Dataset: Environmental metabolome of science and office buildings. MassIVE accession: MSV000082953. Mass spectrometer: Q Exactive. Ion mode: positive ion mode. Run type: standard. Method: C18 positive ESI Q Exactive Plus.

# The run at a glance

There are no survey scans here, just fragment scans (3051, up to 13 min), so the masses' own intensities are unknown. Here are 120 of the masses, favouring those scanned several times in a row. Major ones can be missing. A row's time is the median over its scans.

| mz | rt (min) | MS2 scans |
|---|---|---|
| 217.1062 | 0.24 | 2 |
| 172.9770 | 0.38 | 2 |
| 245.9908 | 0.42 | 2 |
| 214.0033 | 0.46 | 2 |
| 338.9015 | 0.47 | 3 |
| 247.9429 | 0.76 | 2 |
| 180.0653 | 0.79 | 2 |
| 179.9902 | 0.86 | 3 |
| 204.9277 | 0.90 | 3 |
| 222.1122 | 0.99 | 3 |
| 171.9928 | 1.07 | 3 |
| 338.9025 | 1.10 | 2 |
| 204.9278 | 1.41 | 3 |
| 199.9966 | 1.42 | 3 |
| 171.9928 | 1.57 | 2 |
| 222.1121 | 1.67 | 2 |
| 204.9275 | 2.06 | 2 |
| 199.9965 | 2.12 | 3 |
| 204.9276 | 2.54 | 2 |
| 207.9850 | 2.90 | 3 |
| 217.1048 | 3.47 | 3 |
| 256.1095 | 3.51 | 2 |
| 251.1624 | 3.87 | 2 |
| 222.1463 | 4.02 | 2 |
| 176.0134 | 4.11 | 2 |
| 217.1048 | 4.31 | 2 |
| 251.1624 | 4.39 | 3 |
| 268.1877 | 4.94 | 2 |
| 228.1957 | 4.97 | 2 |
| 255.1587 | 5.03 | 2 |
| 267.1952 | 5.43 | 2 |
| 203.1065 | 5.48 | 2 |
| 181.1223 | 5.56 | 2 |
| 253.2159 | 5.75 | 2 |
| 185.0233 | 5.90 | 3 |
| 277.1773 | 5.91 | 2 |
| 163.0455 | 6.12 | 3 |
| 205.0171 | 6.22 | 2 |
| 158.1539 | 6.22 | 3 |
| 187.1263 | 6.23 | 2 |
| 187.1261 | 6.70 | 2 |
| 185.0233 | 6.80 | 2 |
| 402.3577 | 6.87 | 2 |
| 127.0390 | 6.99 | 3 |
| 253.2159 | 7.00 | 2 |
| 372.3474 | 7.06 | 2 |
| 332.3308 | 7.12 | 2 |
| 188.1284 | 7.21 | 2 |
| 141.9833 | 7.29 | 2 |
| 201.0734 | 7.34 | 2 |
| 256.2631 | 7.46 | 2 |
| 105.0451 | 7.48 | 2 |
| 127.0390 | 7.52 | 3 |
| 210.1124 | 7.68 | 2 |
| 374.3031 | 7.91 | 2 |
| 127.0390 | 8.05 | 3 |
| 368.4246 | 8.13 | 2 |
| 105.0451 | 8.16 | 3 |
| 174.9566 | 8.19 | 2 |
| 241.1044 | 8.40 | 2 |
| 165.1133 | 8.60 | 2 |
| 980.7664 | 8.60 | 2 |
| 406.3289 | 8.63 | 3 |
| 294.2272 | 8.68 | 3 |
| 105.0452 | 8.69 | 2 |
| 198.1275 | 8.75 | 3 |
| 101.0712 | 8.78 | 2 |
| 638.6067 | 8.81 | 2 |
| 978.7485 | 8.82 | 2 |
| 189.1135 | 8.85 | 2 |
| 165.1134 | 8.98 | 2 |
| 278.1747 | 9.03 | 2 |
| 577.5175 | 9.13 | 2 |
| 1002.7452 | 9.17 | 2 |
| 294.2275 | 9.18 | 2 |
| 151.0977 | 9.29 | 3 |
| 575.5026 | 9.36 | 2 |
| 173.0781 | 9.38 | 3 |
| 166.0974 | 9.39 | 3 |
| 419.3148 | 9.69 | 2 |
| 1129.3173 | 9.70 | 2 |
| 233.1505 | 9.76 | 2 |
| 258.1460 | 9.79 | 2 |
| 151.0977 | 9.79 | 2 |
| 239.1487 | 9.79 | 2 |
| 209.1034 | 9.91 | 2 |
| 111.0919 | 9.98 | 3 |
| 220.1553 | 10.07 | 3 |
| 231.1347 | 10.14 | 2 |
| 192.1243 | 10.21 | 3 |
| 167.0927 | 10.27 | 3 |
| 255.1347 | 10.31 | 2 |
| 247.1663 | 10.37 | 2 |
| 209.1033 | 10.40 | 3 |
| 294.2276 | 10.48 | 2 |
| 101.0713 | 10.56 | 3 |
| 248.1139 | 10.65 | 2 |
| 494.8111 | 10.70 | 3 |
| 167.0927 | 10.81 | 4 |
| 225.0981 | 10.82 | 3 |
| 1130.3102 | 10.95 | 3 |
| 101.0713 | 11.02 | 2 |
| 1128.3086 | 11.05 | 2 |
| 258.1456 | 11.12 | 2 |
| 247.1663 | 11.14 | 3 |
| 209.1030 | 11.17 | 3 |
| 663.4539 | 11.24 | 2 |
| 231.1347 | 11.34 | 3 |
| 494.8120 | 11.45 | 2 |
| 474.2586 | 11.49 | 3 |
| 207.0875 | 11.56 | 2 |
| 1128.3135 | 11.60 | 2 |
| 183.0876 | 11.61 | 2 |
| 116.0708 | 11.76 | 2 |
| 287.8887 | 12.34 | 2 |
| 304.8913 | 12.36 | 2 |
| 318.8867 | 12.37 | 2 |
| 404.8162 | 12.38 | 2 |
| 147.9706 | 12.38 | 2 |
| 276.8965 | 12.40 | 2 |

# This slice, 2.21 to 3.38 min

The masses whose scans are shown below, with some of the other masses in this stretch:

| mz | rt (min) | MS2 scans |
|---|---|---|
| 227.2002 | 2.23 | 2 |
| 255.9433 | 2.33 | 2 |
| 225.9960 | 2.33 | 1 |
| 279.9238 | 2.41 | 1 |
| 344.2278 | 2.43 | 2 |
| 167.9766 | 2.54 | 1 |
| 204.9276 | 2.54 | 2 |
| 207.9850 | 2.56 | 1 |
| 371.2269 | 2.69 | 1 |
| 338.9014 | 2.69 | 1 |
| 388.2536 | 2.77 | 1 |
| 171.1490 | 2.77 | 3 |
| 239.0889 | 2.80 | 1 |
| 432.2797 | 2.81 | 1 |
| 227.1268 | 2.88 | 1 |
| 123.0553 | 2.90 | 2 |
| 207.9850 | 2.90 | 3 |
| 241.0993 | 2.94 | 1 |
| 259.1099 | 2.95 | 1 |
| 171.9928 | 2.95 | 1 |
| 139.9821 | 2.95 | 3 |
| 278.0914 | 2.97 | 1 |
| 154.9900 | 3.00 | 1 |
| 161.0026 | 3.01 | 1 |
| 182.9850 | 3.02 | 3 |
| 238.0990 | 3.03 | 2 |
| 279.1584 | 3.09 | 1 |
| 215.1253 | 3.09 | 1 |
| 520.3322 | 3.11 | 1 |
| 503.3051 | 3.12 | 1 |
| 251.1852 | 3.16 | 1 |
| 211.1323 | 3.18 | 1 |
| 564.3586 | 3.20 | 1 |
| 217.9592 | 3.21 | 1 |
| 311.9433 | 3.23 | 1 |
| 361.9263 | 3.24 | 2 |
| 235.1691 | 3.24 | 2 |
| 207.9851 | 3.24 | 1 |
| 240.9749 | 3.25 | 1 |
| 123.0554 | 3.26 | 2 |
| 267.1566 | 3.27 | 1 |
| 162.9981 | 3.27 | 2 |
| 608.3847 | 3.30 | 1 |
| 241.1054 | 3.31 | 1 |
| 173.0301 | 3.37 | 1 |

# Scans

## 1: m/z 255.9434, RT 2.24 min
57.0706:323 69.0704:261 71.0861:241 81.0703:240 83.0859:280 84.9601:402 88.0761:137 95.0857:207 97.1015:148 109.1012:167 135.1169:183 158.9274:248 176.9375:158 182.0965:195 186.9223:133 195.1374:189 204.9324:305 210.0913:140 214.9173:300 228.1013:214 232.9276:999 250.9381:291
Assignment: Unassigned.

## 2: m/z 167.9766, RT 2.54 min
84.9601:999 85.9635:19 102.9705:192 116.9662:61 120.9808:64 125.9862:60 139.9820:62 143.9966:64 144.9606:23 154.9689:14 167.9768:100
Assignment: Reads as inorganic or metal-containing ion.

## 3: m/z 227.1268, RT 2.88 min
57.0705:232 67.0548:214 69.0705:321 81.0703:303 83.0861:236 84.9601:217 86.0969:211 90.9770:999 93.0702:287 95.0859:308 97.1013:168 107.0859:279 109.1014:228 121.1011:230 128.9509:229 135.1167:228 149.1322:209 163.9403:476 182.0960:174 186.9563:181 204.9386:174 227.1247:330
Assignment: Losses from the precursor: C5H8O4 to 95.0859, C6H10O4 to 81.0703. By mass alone: 149.1322 C11H17+, 135.1167 C10H15+, 121.1011 C9H13+, 109.1014 C8H13+, 107.0859 C8H11+, 97.1013 C7H13+, 95.0859 C7H11+, 93.0702 C7H9+, 86.0969 C5H12N+, 83.0861 C6H11+, 81.0703 C6H9+, 69.0705 C5H9+, 67.0548 C5H7+, 57.0705 C4H9+. Commonly read as 86.0969 (leucine or isoleucine immonium), though other structures fit.

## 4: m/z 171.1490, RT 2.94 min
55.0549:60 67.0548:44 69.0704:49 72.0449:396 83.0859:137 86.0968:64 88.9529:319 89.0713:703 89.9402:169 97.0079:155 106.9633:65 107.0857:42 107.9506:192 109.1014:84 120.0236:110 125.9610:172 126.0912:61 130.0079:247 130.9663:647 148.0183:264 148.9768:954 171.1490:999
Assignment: Ion formula probably C9H19N2O+. Some main peaks are unassigned, so the spectrum may be mixed.

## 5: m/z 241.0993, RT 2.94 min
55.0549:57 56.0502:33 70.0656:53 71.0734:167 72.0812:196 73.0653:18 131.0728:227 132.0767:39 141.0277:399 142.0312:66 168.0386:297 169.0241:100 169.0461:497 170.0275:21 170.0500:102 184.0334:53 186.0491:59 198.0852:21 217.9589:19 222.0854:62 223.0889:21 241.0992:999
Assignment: By mass alone: 72.0812 C4H10N+, 70.0656 C4H8N+, 56.0502 C3H6N+, 55.0549 C4H7+.

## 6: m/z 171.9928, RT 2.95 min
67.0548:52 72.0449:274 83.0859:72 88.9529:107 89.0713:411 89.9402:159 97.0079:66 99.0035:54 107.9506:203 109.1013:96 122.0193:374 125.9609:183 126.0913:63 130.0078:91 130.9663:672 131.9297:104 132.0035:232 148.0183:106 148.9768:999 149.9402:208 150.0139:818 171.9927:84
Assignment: Reads as inorganic or metal-containing ion.

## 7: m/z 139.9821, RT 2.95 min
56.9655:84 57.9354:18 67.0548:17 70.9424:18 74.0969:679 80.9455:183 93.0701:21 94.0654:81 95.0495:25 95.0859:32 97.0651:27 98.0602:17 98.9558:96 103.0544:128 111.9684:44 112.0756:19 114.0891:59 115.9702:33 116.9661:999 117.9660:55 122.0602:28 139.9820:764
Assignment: Reads as inorganic or metal-containing ion. A better scan would help confirm this.

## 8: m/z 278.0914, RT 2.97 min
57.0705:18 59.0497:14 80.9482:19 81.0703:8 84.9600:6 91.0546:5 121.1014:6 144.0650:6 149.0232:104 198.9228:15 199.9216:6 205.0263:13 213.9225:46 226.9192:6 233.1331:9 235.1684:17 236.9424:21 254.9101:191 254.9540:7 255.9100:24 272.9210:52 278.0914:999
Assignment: By mass alone: 59.0497 C3H7O+, 57.0705 C4H9+.

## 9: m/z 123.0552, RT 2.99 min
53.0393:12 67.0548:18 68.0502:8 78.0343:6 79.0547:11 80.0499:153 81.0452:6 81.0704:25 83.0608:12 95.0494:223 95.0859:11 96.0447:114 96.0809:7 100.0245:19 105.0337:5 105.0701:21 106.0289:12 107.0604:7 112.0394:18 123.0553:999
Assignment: Composition C6H7N2O+; not identified further. Class: Pyridines and derivatives.
Peak formulas, by exact mass:
- 123.0553 precursor
- 106.0289 C6H4NO+ (loss of NH3)
- 96.0447 C5H6NO+ (loss of HCN)
- 80.0499 C5H6N+ (loss of HNCO)
- 67.0548 C5H7+ (loss of CN2O)
- 53.0393 C4H5+ (loss of C2H2N2O)

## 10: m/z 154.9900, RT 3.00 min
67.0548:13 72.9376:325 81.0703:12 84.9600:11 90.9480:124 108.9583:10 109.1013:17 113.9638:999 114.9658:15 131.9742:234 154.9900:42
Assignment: Reads as inorganic or metal-containing ion.

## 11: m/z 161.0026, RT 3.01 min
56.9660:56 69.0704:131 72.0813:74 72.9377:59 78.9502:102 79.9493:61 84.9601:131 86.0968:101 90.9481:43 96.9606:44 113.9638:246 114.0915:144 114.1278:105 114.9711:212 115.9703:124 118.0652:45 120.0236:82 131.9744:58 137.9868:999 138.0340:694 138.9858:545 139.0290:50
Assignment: Not annotated.

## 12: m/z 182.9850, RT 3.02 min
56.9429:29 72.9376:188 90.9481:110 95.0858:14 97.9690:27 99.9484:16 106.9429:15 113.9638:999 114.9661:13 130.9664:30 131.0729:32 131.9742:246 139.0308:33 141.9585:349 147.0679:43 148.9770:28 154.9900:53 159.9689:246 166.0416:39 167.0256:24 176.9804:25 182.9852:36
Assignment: Reads as inorganic or metal-containing ion.

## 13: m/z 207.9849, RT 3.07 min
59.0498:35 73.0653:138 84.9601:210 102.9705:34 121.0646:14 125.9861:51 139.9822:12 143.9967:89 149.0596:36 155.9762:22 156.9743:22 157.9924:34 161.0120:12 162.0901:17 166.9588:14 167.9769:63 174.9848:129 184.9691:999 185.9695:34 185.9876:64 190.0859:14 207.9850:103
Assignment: Reads as inorganic or metal-containing ion.

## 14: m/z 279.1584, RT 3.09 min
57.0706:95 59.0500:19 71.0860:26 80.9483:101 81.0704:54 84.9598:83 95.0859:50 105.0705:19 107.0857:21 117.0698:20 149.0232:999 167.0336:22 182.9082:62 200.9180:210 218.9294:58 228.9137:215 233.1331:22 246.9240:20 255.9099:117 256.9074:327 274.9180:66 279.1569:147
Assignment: C16H23O4+; most likely C16H22O4 as [M+H]+. No structure assigned. Class: Benzene and substituted derivatives. A better scan would help confirm this.
Peak formulas, by exact mass:
- 279.1569 precursor
- 149.0232 C8H5O3+
- 95.0859 C7H11+
- 81.0704 C6H9+
- 57.0706 C4H9+
Candidates for C16H22O4 [M+H]+, with the chance of each:
- Dibutyl phthalate, CCCCOC(=O)c1ccccc1C(=O)OCCCC, p=8%
- MEHP, CCCCC(CC)COC(=O)c1ccccc1C(=O)O, p=7%
- Diisobutyl phthalate, CC(C)COC(=O)c1ccccc1C(=O)OCC(C)C, p=3%
- Octyl hydrogen phthalate, CCCCCCCCOC(=O)c1ccccc1C(=O)O, p=3%
- none of these, p=79%

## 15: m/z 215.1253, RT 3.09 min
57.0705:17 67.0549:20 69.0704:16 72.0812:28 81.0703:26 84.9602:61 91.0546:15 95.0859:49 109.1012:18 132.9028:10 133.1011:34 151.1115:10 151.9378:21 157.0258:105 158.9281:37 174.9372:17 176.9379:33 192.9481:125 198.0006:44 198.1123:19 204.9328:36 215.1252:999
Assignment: Ion formula probably C9H20NaO4+. The call may need more than this one scan.

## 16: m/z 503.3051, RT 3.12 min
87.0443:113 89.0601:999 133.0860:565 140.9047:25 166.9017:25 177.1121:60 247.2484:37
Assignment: Likely undecaethylene glycol, OCCOCCOCCOCCOCCOCCOCCOCCOCCOCCOCCO (C22H46O12, [M+H]+). Class: Organooxygen compounds.
Peak formulas, by exact mass:
- 177.1121 C8H17O4+ from *CCOCCOCCOCCO
- 133.0860 C6H13O3+ from *CCOCCOCCO
- 89.0601 C4H9O2+ from *CCOCCO
- 87.0443 C4H7O2+
Candidates for C22H46O12 [M+H]+, with the chance of each:
- undecaethylene glycol, OCCOCCOCCOCCOCCOCCOCCOCCOCCOCCOCCO, p=86%
- none of these, p=14%

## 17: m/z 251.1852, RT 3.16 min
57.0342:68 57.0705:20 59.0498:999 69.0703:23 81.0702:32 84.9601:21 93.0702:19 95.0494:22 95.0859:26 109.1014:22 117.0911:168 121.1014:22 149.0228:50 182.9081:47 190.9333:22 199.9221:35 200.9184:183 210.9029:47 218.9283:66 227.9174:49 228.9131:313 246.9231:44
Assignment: [M+H]+ of C12H26O5; best candidate, uncertain: Tetrapropylene glycol, CC(O)COC(C)COC(C)COC(C)CO. Class: Organooxygen compounds.
Peak formulas, by exact mass:
- 117.0911 C6H13O2+
- 59.0498 C3H7O+
- 57.0342 C3H5O+
Candidates for C12H26O5 [M+H]+, with the chance of each:
- Tetrapropylene glycol, CC(O)COC(C)COC(C)COC(C)CO, p=53%
- CC(O)COC(C)COCC(C)OCC(C)O, p=5%
- CC(O)COCC(C)OC(C)COCC(C)O, p=3%
- none of these, p=39%

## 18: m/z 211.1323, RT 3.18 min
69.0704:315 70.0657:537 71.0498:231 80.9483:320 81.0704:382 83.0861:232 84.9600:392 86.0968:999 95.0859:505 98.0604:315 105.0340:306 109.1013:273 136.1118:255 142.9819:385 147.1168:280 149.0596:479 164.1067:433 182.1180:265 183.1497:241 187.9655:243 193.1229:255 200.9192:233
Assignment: Losses from the precursor: H2O to 193.1229, CH2O2 + H2O to 147.1168. By mass alone: 147.1168 C11H15+, 136.1118 C9H14N+, 109.1013 C8H13+, 95.0859 C7H11+, 86.0968 C5H12N+, 83.0861 C6H11+, 81.0704 C6H9+, 71.0498 C4H7O+, 69.0704 C5H9+. Commonly read as 86.0968 (leucine or isoleucine immonium), though other structures fit.

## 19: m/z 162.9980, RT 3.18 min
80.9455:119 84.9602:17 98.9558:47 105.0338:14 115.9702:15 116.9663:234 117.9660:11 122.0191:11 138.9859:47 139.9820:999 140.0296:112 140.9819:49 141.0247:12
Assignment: Reads as inorganic or metal-containing ion.

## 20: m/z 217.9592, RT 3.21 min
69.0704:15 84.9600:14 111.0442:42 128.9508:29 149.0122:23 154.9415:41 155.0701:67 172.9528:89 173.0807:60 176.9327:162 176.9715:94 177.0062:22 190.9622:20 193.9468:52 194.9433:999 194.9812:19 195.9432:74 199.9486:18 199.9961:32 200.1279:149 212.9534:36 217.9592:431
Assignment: Reads as inorganic or metal-containing ion.

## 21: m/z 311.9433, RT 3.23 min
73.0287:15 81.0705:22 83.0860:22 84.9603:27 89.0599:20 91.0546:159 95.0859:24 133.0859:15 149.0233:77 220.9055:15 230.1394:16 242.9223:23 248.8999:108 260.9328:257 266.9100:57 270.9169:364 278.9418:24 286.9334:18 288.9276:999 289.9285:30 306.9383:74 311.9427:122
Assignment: Reads as inorganic or metal-containing ion.

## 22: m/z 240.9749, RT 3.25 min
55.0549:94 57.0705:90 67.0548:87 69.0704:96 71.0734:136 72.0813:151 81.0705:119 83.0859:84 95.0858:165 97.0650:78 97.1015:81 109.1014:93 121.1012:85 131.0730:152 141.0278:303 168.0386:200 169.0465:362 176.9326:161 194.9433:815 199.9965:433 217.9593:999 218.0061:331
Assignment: No annotation.

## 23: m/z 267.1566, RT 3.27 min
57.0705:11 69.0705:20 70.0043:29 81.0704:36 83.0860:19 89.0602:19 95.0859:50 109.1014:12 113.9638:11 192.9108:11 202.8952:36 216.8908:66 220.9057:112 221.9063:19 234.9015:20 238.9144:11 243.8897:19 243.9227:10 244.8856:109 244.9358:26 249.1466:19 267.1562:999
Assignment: Ion formula probably C13H24NaO4+. The call may need more than this one scan.

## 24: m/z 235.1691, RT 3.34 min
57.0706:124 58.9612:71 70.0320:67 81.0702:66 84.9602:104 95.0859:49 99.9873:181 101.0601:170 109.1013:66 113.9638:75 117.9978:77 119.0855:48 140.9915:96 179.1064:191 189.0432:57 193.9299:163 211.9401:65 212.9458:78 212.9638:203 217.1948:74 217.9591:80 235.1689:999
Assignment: C15H23O2+; most likely C15H22O2 as [M+H]+. No structure assigned.

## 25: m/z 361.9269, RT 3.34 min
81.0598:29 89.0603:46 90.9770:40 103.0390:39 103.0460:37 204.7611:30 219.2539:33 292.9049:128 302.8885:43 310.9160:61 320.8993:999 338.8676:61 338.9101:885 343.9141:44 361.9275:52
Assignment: Reads as inorganic or metal-containing ion.

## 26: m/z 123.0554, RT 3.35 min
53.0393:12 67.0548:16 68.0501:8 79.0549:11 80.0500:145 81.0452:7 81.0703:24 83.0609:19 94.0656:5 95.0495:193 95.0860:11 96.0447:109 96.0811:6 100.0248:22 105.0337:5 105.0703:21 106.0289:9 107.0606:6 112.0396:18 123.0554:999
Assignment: Composition C6H7N2O+; not identified further.

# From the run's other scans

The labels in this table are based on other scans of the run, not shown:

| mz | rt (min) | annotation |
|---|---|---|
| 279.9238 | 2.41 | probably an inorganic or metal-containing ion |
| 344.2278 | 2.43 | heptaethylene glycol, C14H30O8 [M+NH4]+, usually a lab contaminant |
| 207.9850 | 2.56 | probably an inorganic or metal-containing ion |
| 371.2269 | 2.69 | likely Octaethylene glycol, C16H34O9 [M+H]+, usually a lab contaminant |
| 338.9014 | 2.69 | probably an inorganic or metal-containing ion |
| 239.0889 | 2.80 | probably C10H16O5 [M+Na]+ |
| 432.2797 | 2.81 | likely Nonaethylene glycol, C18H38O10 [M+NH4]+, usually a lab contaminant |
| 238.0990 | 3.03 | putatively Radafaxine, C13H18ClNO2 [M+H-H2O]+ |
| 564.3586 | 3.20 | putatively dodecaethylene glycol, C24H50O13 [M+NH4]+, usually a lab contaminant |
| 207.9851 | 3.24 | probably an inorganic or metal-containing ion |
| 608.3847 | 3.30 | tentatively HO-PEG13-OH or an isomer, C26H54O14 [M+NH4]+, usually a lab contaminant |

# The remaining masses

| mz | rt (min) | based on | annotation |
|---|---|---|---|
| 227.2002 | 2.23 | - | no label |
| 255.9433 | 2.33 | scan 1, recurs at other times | no label (perhaps background, or a peak's tail) |
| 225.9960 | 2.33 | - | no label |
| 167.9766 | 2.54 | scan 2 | probably an inorganic or metal-containing ion |
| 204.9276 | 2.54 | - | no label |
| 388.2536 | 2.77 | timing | probably [M+NH4]+ of the molecule that gives 371.2269 (likely Octaethylene glycol), usually a lab contaminant |
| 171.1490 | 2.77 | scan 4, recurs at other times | tentatively C9H19N2O+ (the spectrum may be mixed) (perhaps background, or a peak's tail) |
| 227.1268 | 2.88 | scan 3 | no label |
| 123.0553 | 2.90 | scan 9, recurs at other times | C6H7N2O+ (perhaps background, or a peak's tail) |
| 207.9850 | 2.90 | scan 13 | probably an inorganic or metal-containing ion |
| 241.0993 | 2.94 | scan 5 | no label |
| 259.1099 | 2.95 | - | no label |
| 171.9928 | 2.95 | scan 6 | probably an inorganic or metal-containing ion |
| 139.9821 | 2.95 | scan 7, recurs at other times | probably an inorganic or metal-containing ion (perhaps background, or a peak's tail) |
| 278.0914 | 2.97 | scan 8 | no label |
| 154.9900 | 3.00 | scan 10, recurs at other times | probably an inorganic or metal-containing ion (perhaps background, or a peak's tail) |
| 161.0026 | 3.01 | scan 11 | no label |
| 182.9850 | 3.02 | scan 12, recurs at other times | probably an inorganic or metal-containing ion (perhaps background, or a peak's tail) |
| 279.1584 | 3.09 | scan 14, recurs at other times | probably C16H22O4 [M+H]+ (perhaps background, or a peak's tail) |
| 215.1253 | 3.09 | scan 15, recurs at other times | tentatively C9H20NaO4+ (perhaps background, or a peak's tail) |
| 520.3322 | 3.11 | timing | probably [M+NH4]+ of the molecule that gives 503.3051 (likely undecaethylene glycol), usually a lab contaminant |
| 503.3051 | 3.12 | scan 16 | likely undecaethylene glycol, C22H46O12 [M+H]+, usually a lab contaminant |
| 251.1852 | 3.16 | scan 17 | tentatively Tetrapropylene glycol, C12H26O5 [M+H]+, usually a lab contaminant |
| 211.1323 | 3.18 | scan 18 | no label |
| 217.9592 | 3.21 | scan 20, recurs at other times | probably an inorganic or metal-containing ion (perhaps background, or a peak's tail) |
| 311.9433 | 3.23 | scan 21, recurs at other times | probably an inorganic or metal-containing ion (perhaps background, or a peak's tail) |
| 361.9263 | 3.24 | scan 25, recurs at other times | probably an inorganic or metal-containing ion (perhaps background, or a peak's tail) |
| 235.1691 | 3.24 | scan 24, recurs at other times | probably C15H22O2 [M+H]+ (perhaps background, or a peak's tail) |
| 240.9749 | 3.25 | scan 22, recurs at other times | no label (perhaps background, or a peak's tail) |
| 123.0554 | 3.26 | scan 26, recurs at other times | probably C6H7N2O+ (perhaps background, or a peak's tail) |
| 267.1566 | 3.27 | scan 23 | tentatively C13H24NaO4+ |
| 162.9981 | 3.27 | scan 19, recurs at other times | probably an inorganic or metal-containing ion (perhaps background, or a peak's tail) |
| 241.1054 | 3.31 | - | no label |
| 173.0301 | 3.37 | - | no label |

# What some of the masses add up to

- At 2.69 min, 2 masses probably come from one molecule, likely Octaethylene glycol (C16H34O9), usually a lab contaminant: 371.2269 [M+H]+ and 388.2536 [M+NH4]+.
- At 3.12 min, 2 masses probably come from one molecule, likely undecaethylene glycol (C22H46O12), usually a lab contaminant: 503.3051 [M+H]+ and 520.3322 [M+NH4]+.